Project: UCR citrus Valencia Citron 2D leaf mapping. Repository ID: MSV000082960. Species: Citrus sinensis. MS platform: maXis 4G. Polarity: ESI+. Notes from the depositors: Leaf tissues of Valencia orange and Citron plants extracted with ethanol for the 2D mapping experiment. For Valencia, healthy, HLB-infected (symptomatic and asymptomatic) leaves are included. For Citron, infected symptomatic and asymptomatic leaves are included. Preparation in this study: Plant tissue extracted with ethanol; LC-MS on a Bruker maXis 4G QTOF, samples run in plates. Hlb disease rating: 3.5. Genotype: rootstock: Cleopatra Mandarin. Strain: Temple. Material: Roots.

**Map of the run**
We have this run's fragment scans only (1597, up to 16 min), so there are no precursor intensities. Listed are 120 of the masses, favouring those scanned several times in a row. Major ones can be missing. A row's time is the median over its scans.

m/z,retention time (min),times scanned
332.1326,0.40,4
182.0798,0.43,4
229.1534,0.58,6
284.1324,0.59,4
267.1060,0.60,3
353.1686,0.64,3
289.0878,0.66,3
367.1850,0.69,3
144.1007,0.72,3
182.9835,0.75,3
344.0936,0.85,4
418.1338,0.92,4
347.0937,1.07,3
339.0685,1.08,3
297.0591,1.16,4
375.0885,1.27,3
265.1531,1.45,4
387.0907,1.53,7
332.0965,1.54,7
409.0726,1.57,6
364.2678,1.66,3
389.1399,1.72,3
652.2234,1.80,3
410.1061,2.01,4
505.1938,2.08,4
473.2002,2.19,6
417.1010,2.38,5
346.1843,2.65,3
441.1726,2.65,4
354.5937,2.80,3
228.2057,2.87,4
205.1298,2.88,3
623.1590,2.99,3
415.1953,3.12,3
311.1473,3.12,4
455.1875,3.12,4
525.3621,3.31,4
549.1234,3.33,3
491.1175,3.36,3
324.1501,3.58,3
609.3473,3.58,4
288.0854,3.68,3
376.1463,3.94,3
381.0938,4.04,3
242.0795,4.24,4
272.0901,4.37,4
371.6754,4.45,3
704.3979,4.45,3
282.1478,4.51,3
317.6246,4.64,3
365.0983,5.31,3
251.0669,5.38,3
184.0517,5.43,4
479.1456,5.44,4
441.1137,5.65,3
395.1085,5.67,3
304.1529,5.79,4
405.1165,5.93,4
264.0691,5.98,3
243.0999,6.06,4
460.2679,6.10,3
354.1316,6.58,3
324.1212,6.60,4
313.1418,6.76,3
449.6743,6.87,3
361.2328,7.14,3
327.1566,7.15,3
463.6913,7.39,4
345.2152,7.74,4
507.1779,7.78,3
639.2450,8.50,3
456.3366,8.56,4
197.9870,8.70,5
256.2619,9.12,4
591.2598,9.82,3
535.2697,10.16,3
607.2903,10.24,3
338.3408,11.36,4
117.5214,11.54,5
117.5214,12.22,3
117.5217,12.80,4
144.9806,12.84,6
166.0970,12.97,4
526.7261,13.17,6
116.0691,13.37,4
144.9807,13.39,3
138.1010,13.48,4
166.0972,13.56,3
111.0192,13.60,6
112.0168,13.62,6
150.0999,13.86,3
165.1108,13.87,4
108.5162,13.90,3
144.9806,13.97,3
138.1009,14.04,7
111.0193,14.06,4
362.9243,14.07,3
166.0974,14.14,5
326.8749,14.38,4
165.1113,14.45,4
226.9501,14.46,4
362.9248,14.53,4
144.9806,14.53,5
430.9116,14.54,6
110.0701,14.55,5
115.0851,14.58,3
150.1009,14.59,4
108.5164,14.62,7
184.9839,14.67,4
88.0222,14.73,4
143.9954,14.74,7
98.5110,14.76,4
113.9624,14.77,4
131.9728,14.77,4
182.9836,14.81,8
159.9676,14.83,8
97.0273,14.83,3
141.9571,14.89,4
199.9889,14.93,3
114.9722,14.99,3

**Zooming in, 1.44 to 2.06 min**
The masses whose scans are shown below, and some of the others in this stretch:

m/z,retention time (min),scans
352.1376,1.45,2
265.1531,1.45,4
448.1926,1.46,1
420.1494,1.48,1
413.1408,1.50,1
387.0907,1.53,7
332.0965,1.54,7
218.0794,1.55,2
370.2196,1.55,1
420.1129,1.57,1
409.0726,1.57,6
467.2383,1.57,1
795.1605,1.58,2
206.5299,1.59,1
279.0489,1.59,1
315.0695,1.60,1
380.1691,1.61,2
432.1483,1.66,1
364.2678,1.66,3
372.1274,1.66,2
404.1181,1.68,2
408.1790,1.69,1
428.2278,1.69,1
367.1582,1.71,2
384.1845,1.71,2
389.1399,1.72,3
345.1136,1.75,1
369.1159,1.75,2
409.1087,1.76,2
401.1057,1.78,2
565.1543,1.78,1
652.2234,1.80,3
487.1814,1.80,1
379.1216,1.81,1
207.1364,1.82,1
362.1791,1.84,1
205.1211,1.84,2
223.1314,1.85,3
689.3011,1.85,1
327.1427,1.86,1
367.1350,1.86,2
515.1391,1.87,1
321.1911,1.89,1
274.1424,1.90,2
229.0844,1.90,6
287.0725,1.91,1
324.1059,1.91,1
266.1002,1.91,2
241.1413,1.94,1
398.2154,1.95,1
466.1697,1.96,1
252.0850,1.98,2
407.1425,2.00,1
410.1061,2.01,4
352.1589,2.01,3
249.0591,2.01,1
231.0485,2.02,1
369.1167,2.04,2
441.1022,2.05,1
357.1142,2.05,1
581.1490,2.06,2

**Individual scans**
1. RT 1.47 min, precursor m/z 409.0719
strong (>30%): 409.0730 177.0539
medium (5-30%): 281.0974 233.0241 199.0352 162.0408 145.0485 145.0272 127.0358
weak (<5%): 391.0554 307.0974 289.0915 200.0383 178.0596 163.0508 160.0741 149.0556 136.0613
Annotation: C16H18NaO11+; most likely C16H18O11 as [M+Na]+. No structure assigned. Estimated probability 0.81.
Chance of each structure for C16H18O11 [M+Na]+:
O-Feruloylgalactaric acid, COc1cc(C=CC(=O)OC(C(=O)O)C(O)C(O)C(O)C(=O)O)ccc1O (0.14)
other (0.86)
Peaks:
m/z 409.0730 precursor
m/z 289.0915 C12H17O8+
m/z 233.0241 C6H10NaO8+
m/z 199.0352 C10H8NaO3+
m/z 177.0539 C10H9O3+
m/z 149.0556 C7H10NaO2+
m/z 145.0485 C6H9O4+
m/z 145.0272 C9H5O2+
m/z 127.0358 C4H8NaO3+

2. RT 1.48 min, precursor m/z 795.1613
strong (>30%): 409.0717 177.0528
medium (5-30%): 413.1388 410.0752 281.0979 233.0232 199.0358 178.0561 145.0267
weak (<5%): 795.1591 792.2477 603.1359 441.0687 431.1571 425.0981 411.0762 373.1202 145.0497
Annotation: Appears at about the same time as scan 1, and together they fit one molecule, C16H18O11, as [M+Na]+ there and [2M+Na]+ here. So this ion is probably C32H36NaO22+.
Peaks:
m/z 795.1591 precursor
m/z 199.0358 C10H8NaO3+
m/z 177.0528 C10H9O3+
m/z 145.0267 C9H5O2+

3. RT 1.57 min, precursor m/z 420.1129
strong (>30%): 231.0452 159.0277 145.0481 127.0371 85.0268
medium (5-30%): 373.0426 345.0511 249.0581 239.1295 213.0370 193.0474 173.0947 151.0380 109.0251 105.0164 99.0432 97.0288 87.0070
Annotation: C16H22NO12+; most likely C16H18O12 as [M+NH4]+. No structure assigned. Estimated probability 0.77.
Chance of each structure for C16H18O12 [M+NH4]+:
O=C(O)CC(=O)OCC1OC(Oc2ccc(C(=O)O)cc2O)C(O)C(O)C1O (in silico) (0.06)
O=C(O)CC(=O)OCC1OC(Oc2ccc(O)cc2C(=O)O)C(O)C(O)C1O (in silico) (0.05)
other (0.89)
Peaks:
m/z 249.0581 C9H13O8+
m/z 213.0370 C9H9O6+
m/z 193.0474 C10H9O4+
m/z 173.0947 C12H13O+
m/z 159.0277 C6H7O5+
m/z 151.0380 C8H7O3+
m/z 145.0481 C6H9O4+
m/z 127.0371 C6H7O3+
m/z 105.0164 C3H5O4+
m/z 99.0432 C5H7O2+
m/z 97.0288 C5H5O2+
m/z 87.0070 C3H3O3+
m/z 85.0268 C4H5O2+

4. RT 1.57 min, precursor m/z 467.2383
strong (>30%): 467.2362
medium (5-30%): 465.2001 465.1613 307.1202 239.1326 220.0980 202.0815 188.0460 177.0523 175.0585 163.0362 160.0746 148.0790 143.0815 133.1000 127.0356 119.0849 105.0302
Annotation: Fragments with one fitting formula: 133.1000 C10H13+, 119.0849 C9H11+.

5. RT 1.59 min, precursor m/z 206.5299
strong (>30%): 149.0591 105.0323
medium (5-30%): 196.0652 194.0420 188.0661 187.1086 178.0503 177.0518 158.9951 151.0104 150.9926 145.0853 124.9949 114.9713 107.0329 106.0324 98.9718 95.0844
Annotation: No annotation.

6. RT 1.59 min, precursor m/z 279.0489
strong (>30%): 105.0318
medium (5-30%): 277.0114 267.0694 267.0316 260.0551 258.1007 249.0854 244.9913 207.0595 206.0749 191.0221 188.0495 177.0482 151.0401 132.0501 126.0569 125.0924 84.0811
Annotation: No confident match or formula.

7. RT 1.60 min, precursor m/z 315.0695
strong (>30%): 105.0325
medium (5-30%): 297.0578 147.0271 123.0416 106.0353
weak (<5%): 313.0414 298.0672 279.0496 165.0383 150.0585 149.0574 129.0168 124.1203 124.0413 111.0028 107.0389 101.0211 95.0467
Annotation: Tentatively 2-benzoyloxy-3,4,5-trihydroxyhexanedioic acid, O=C(OC(C(=O)O)C(O)C(O)C(O)C(=O)O)c1ccccc1 (C13H14O9, [M+H]+). Estimated probability 0.64.
Chance of each structure for C13H14O9 [M+H]+:
2-benzoyloxy-3,4,5-trihydroxyhexanedioic acid, O=C(OC(C(=O)O)C(O)C(O)C(O)C(=O)O)c1ccccc1 (0.64)
other (0.36)
Peaks:
m/z 297.0578 C13H13O8+ (H2O lost)
m/z 279.0496 C13H11O7+ (2 H2O lost)
m/z 147.0271 C5H7O5+
m/z 105.0325 C7H5O+

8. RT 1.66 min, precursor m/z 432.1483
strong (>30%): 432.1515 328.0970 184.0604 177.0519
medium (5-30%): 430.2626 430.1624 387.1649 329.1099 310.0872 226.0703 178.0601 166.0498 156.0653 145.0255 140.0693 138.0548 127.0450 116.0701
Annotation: Tentative formulas, best first: C22H27ClN3O2S+ 0.10. Fragments with one fitting formula: 138.0548 C7H8NO2+, 116.0701 C5H10NO2+.

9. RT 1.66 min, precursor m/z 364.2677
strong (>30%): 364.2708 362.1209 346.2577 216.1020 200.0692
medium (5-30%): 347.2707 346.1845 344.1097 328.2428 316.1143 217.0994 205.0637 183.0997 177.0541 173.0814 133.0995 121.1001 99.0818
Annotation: Losses from the precursor: H2O to 346.2577. Fragments with one fitting formula: 121.1001 C9H13+.

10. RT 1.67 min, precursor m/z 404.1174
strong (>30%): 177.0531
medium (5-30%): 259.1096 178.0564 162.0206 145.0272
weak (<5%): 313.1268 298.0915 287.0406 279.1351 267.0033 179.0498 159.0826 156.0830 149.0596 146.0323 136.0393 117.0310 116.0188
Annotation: [M+NH4]+ of C16H18O11, probably O-Feruloylgalactaric acid, COc1cc(C=CC(=O)OC(C(=O)O)C(O)C(O)C(O)C(=O)O)ccc1O. Estimated probability 0.81. Likely class: Organooxygen compounds.
Chance of each structure for C16H18O11 [M+NH4]+:
O-Feruloylgalactaric acid, COc1cc(C=CC(=O)OC(C(=O)O)C(O)C(O)C(O)C(=O)O)ccc1O (0.81)
other (0.19)
Peaks:
m/z 177.0531 C10H9O3+ feruloyl acylium
m/z 145.0272 C9H5O2+

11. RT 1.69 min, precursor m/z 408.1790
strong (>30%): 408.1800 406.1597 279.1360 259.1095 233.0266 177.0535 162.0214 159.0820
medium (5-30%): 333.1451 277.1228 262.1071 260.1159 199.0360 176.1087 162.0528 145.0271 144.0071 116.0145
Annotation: Tentatively CCCC(CCO)SCC(NC(=O)CCC(N)C(=O)O)C(=O)NCC(=O)O or a related isomer (C16H29N3O7S, [M+H]+). Estimated probability 0.51. Likely class: Carboxylic acids and derivatives.
Chance of each structure for C16H29N3O7S [M+H]+:
CCCC(CCO)SCC(NC(=O)CCC(N)C(=O)O)C(=O)NCC(=O)O (0.23)
other (0.77)
Peaks:
m/z 408.1800 precursor
m/z 333.1451 C14H25N2O5S+ (C2H5NO2 lost)
m/z 279.1360 C11H23N2O4S+
m/z 259.1095 C11H19N2O3S+
m/z 233.0266 C6H7N3O7+•
m/z 177.0535 C10H9O3+
m/z 176.1087 C8H18NOS+
m/z 162.0528 C9H8NO2+
m/z 162.0214 C5H8NO3S+
m/z 159.0820 C8H15OS+
m/z 145.0271 C9H5O2+
m/z 116.0145 C4H6NOS+

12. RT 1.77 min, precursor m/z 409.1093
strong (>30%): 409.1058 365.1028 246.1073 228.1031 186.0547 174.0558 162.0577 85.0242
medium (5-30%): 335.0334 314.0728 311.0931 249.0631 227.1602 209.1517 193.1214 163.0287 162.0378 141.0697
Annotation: Best ion formula, uncertain: C17H22NaO10+. This ion alone may not settle the call.

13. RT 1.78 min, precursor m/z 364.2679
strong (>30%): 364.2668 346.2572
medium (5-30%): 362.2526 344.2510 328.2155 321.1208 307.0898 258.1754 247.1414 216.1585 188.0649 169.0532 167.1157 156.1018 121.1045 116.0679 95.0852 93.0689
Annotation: Composition C18H38NO6+; not identified further. This scan alone may not settle the call.

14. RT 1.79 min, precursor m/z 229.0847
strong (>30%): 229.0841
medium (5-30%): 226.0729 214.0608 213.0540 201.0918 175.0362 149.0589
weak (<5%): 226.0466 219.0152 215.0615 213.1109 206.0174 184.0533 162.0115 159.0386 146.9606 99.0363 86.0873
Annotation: Composition C14H13O3+; not identified further.

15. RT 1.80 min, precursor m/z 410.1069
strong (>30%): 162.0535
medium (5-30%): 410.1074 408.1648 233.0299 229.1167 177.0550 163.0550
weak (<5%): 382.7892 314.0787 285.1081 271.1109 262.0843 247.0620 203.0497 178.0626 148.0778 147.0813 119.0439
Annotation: C18H20NO10+; most likely C18H19NO10 as [M+H]+. No structure assigned. This scan alone may not settle the call. Estimated probability 0.72.
Peaks:
m/z 410.1074 precursor
m/z 178.0626 C13H8N+
m/z 177.0550 C13H7N+•
m/z 162.0535 C9H8NO2+

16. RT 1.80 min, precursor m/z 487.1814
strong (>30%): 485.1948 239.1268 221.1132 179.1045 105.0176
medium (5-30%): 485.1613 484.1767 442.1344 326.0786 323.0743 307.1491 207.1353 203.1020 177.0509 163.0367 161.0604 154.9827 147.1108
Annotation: Fragments with one fitting formula: 147.1108 C6H15N2O2+, 105.0176 C3H5O4+.

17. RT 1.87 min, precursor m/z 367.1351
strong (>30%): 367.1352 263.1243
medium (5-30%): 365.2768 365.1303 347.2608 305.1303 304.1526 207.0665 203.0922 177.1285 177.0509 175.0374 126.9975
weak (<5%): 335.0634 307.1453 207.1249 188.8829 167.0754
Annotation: Composition C16H24NaO8+; not identified further. This scan alone may not settle the call.

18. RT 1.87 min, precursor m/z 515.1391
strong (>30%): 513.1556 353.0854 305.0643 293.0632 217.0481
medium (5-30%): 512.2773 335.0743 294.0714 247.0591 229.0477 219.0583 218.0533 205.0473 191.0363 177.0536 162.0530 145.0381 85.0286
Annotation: Composition C22H27O14+; not identified further. Estimated probability 0.93.
Peaks:
m/z 353.0854 C16H17O9+
m/z 335.0743 C16H15O8+
m/z 305.0643 C15H13O7+
m/z 293.0632 C14H13O7+
m/z 247.0591 C13H11O5+
m/z 229.0477 C13H9O4+
m/z 217.0481 C12H9O4+
m/z 205.0473 C11H9O4+
m/z 177.0536 C10H9O3+
m/z 85.0286 C4H5O2+

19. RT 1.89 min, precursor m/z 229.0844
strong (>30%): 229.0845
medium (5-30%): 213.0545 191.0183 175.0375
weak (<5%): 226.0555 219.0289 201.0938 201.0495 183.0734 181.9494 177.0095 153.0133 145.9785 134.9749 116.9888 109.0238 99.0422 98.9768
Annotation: Composition C14H13O3+; not identified further.

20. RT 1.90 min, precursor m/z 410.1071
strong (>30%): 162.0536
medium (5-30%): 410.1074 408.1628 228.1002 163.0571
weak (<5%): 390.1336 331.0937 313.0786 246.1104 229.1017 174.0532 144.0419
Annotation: C18H20NO10+; most likely C18H19NO10 as [M+H]+. No structure assigned. Estimated probability 0.78.
Chance of each structure for C18H19NO10 [M+H]+:
O=C(O)CC(=O)OCC1OC(Oc2cccc3ccc(O)nc23)C(O)C(O)C1O (in silico) (0.12)
other (0.88)
Peaks:
m/z 410.1074 precursor
m/z 246.1104 C14H16NO3+
m/z 228.1002 C14H14NO2+
m/z 174.0532 C10H8NO2+
m/z 162.0536 C9H8NO2+

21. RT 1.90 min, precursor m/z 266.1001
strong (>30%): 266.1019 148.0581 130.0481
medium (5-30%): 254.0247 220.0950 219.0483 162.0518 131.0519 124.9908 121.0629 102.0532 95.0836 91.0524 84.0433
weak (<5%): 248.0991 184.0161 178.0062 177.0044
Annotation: Level 3: C13H15NO5 | [M+H]+ | N-Phenylacetylglutamic acid or isomer | O=C(O)CCC(NC(=O)Cc1ccccc1)C(=O)O. Class: Organic acids and derivatives > Carboxylic acids and derivatives.
Peaks:
m/z 266.1019 precursor
m/z 220.0950 C12H14NO3+ (CH2O2 lost)
m/z 148.0581 C5H10NO4+
m/z 130.0481 C5H8NO3+
m/z 102.0532 C4H8NO2+
m/z 91.0524 C7H7+
m/z 84.0433 C4H6NO+

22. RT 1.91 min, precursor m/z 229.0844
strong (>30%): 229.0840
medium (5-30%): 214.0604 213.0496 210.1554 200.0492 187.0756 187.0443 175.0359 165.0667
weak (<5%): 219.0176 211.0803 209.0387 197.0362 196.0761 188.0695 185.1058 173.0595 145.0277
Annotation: Composition C14H13O3+; not identified further.

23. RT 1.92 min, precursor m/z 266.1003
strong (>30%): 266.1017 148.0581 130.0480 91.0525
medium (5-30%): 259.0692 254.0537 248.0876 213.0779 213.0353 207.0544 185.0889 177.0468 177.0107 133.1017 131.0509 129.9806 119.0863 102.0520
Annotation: C13H16NO5+; most likely C13H15NO5 as [M+H]+. No structure assigned. Estimated probability 0.97. Likely class: Carboxylic acids and derivatives.
Chance of each structure for C13H15NO5 [M+H]+:
N-Phenylacetylglutamic acid, O=C(O)CCC(NC(=O)Cc1ccccc1)C(=O)O (0.31)
other (0.69)
Peaks:
m/z 266.1017 precursor
m/z 148.0581 C5H10NO4+
m/z 130.0480 C5H8NO3+
m/z 91.0525 C7H7+

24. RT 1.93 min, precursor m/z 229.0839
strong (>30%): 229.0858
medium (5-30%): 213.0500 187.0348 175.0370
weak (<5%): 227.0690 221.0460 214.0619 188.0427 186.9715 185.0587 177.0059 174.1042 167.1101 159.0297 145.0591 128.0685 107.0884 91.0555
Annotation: Best ion formula, uncertain: C14H13O3+.

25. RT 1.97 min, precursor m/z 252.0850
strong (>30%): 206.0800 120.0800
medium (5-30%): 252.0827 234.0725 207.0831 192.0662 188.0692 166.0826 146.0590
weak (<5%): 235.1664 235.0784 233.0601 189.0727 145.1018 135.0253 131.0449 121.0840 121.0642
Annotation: [M+H]+ of C12H13NO5, probably n-carboxyacetyl-d-phenylalanine, O=C(O)CC(=O)NC(Cc1ccccc1)C(=O)O. Estimated probability 0.74. Likely class: Carboxylic acids and derivatives.
Chance of each structure for C12H13NO5 [M+H]+:
n-carboxyacetyl-d-phenylalanine, O=C(O)CC(=O)NC(Cc1ccccc1)C(=O)O (0.74)
other (0.26)
Peaks:
m/z 252.0827 precursor
m/z 206.0800 C11H12NO3+ (CH2O2 lost)
m/z 188.0692 C11H10NO2+ (CH2O2 + H2O lost)
m/z 146.0590 C9H8NO+
m/z 120.0800 C8H10N+ phenylalanine immonium

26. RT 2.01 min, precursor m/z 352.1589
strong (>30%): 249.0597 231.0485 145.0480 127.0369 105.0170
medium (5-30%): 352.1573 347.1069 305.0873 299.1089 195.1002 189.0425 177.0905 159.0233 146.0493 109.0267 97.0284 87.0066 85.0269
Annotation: C14H26NO9+; most likely C14H22O9 as [M+NH4]+. No structure assigned. Estimated probability 0.97.
Chance of each structure for C14H22O9 [M+NH4]+:
CC(C)=CCOC1OC(COC(=O)CC(=O)O)C(O)C(O)C1O (in silico) (0.08)
C=CC(C)(C)OC1OC(COC(=O)CC(=O)O)C(O)C(O)C1O (in silico) (0.03)
other (0.89)
Peaks:
m/z 352.1573 precursor
m/z 299.1089 C14H19O7+ (2 H2O + NH3 lost)
m/z 249.0597 C9H13O8+
m/z 195.1002 C11H15O3+
m/z 177.0905 C11H13O2+
m/z 145.0480 C6H9O4+
m/z 127.0369 C6H7O3+
m/z 109.0267 C6H5O2+
m/z 105.0170 C3H5O4+
m/z 97.0284 C5H5O2+
m/z 87.0066 C3H3O3+
m/z 85.0269 C4H5O2+

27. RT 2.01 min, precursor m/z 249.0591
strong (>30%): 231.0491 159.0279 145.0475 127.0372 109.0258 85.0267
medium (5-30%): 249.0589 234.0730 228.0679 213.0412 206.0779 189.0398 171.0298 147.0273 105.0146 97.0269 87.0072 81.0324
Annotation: Composition C9H13O8+; not identified further. Possibly formed in the source. Estimated probability 0.94.
Peaks:
m/z 249.0589 precursor
m/z 231.0491 C9H11O7+ (H2O lost)
m/z 159.0279 C6H7O5+ (C3H6O3 lost)
m/z 147.0273 C5H7O5+
m/z 145.0475 C6H9O4+
m/z 127.0372 C6H7O3+
m/z 97.0269 C5H5O2+
m/z 87.0072 C3H3O3+
m/z 85.0267 C4H5O2+
m/z 81.0324 C5H5O+

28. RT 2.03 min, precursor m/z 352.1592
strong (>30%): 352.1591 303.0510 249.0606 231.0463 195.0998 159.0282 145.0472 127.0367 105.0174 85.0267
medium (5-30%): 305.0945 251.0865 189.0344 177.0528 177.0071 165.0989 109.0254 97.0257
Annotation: Composition C14H26NO9+; not identified further.

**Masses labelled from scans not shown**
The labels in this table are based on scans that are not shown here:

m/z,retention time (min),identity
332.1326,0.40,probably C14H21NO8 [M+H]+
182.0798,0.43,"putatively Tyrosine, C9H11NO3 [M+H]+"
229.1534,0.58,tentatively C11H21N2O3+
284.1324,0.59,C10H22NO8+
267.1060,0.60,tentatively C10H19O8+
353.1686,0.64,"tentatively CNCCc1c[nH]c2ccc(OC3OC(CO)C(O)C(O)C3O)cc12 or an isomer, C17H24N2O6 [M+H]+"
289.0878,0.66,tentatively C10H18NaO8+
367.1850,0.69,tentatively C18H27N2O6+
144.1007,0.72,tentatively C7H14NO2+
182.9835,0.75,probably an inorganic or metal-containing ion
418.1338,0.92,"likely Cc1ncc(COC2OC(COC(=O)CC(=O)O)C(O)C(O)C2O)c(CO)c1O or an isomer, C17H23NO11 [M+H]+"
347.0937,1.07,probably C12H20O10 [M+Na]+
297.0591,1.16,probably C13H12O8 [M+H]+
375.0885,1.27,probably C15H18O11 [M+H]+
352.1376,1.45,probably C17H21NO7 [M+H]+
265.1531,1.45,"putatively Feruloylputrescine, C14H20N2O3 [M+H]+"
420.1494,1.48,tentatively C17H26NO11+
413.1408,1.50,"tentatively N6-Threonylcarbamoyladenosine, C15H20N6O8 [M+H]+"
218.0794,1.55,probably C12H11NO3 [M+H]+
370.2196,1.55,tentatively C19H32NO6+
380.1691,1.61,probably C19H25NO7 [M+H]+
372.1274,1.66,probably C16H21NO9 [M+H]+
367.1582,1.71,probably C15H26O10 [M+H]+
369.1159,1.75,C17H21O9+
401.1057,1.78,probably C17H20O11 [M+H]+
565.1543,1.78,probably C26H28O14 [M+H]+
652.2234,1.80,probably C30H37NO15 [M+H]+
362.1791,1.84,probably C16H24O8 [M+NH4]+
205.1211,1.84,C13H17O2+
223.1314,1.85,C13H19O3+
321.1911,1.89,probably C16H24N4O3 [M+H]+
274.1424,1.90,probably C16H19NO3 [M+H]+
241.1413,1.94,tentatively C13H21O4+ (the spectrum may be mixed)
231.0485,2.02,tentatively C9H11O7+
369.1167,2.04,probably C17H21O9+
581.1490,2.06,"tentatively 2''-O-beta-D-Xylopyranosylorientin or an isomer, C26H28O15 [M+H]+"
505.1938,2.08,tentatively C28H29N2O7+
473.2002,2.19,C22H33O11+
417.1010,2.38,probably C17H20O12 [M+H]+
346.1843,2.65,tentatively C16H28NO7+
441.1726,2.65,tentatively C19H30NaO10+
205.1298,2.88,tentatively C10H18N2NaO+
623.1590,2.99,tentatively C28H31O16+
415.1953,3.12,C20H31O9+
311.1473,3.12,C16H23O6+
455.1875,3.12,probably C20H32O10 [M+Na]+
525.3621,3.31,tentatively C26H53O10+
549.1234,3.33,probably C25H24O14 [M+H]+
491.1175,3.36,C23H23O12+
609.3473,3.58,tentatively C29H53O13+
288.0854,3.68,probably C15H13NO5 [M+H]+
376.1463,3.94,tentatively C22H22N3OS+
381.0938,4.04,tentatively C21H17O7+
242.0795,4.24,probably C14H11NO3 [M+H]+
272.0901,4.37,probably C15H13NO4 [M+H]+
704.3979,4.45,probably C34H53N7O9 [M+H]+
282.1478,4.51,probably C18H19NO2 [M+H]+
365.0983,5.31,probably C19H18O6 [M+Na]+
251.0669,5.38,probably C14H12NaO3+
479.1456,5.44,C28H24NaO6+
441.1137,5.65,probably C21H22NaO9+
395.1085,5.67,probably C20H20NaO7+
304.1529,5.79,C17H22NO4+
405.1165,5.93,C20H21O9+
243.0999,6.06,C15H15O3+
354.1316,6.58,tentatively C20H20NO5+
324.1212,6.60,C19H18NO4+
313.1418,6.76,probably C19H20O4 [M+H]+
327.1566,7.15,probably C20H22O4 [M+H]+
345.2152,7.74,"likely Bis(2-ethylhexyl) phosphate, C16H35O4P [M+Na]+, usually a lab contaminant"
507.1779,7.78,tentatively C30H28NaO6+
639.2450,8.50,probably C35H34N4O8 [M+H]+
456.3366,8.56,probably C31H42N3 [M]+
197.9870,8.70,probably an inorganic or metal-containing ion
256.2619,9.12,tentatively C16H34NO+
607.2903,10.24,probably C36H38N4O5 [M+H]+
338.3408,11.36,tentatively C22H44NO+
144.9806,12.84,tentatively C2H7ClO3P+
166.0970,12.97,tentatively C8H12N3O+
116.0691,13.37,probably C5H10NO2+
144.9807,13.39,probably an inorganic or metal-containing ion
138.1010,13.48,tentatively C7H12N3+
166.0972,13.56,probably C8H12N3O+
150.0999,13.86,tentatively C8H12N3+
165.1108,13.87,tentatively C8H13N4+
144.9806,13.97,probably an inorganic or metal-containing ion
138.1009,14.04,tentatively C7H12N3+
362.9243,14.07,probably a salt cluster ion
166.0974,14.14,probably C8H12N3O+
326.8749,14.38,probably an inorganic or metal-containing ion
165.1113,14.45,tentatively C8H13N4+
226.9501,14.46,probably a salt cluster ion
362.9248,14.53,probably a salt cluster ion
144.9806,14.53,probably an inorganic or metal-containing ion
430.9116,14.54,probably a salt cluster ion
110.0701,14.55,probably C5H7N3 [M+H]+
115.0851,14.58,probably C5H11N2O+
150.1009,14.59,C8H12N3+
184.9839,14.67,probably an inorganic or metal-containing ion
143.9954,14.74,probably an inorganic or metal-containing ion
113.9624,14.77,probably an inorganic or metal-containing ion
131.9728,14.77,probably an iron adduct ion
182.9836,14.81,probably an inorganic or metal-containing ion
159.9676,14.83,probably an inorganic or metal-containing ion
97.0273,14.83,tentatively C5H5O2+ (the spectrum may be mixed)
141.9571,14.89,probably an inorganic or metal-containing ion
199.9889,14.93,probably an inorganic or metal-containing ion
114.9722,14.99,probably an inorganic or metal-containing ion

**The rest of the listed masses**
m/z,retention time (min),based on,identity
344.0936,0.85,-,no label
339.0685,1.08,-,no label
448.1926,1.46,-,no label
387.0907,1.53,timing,probably [M+H]+ of the molecule that gives 409.0726 (C16H18O11)
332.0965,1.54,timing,probably [M+NH4]+ of the molecule that gives 315.0695 (C13H14O9)
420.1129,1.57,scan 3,probably C16H18O12 [M+NH4]+
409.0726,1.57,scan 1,probably C16H18O11 [M+Na]+
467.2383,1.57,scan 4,no label
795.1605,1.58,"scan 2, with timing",probably [2M+Na]+ of the molecule that gives 409.0726 (C16H18O11)
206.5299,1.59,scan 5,no label
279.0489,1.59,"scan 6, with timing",probably [M+H-2H2O]+ of the molecule that gives 315.0695 (C13H14O9)
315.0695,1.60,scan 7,"tentatively 2-benzoyloxy-3,4,5-trihydroxyhexanedioic acid, C13H14O9 [M+H]+"
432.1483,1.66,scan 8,no label
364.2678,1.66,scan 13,probably C18H38NO6+
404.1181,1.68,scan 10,"likely O-Feruloylgalactaric acid, C16H18O11 [M+NH4]+"
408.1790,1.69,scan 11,"tentatively CCCC(CCO)SCC(NC(=O)CCC(N)C(=O)O)C(=O)NCC(=O)O or an isomer, C16H29N3O7S [M+H]+"
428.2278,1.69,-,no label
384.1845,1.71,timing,probably [M+NH4]+ of the molecule that gives 367.1582 (C15H26O10)
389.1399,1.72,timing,probably [M+Na]+ of the molecule that gives 367.1582 (C15H26O10)
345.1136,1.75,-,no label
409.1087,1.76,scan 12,tentatively C17H22NaO10+
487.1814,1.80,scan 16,no label
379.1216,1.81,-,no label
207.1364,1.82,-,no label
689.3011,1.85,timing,probably [2M+H]+ of the molecule that gives 362.1791 (C16H24O8)
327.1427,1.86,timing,probably [M+H-H2O]+ of the molecule that gives 362.1791 (C16H24O8)
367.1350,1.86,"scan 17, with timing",probably [M+Na]+ of the molecule that gives 362.1791 (C16H24O8)
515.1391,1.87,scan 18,C22H27O14+
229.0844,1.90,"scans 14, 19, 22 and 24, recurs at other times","probably C14H13O3+ (perhaps background, or a peak's tail)"
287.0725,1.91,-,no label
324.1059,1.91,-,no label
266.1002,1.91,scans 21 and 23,"tentatively N-Phenylacetylglutamic acid or an isomer, C13H15NO5 [M+H]+"
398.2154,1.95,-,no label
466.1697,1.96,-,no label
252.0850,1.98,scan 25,"likely n-carboxyacetyl-d-phenylalanine, C12H13NO5 [M+H]+"
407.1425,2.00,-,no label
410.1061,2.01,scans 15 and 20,probably C18H19NO10 [M+H]+
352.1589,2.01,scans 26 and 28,probably C14H22O9 [M+NH4]+
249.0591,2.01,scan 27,C9H13O8+
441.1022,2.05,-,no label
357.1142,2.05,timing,probably [M+Na]+ of the molecule that gives 352.1589 (C14H22O9)
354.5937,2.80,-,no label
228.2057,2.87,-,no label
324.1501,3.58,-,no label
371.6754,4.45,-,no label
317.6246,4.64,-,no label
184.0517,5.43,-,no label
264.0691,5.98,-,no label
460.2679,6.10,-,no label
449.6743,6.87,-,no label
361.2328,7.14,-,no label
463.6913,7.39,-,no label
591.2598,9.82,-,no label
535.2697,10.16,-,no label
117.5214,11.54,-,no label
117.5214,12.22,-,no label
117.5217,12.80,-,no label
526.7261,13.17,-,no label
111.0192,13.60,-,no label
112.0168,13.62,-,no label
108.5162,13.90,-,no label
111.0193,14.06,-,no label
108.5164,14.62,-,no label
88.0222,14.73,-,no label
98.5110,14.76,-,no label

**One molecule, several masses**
- At 1.57 min, 3 masses probably come from one molecule, C16H18O11: 409.0726 [M+Na]+, 387.0907 [M+H]+ and 795.1605 [2M+Na]+.
- At 1.60 min, 3 masses probably come from one molecule, tentatively 2-benzoyloxy-3,4,5-trihydroxyhexanedioic acid (C13H14O9): 315.0695 [M+H]+, 332.0965 [M+NH4]+ and 279.0489 [M+H-2H2O]+.
- At 1.71 min, 3 masses probably come from one molecule, C15H26O10: 367.1582 [M+H]+, 389.1399 [M+Na]+ and 384.1845 [M+NH4]+.
- At 1.84 min, 4 masses probably come from one molecule, C16H24O8: 362.1791 [M+NH4]+, 367.1350 [M+Na]+, 327.1427 [M+H-H2O]+ and 689.3011 [2M+H]+.
- At 2.01 min, 2 masses probably come from one molecule, C14H22O9: 352.1589 [M+NH4]+ and 357.1142 [M+Na]+.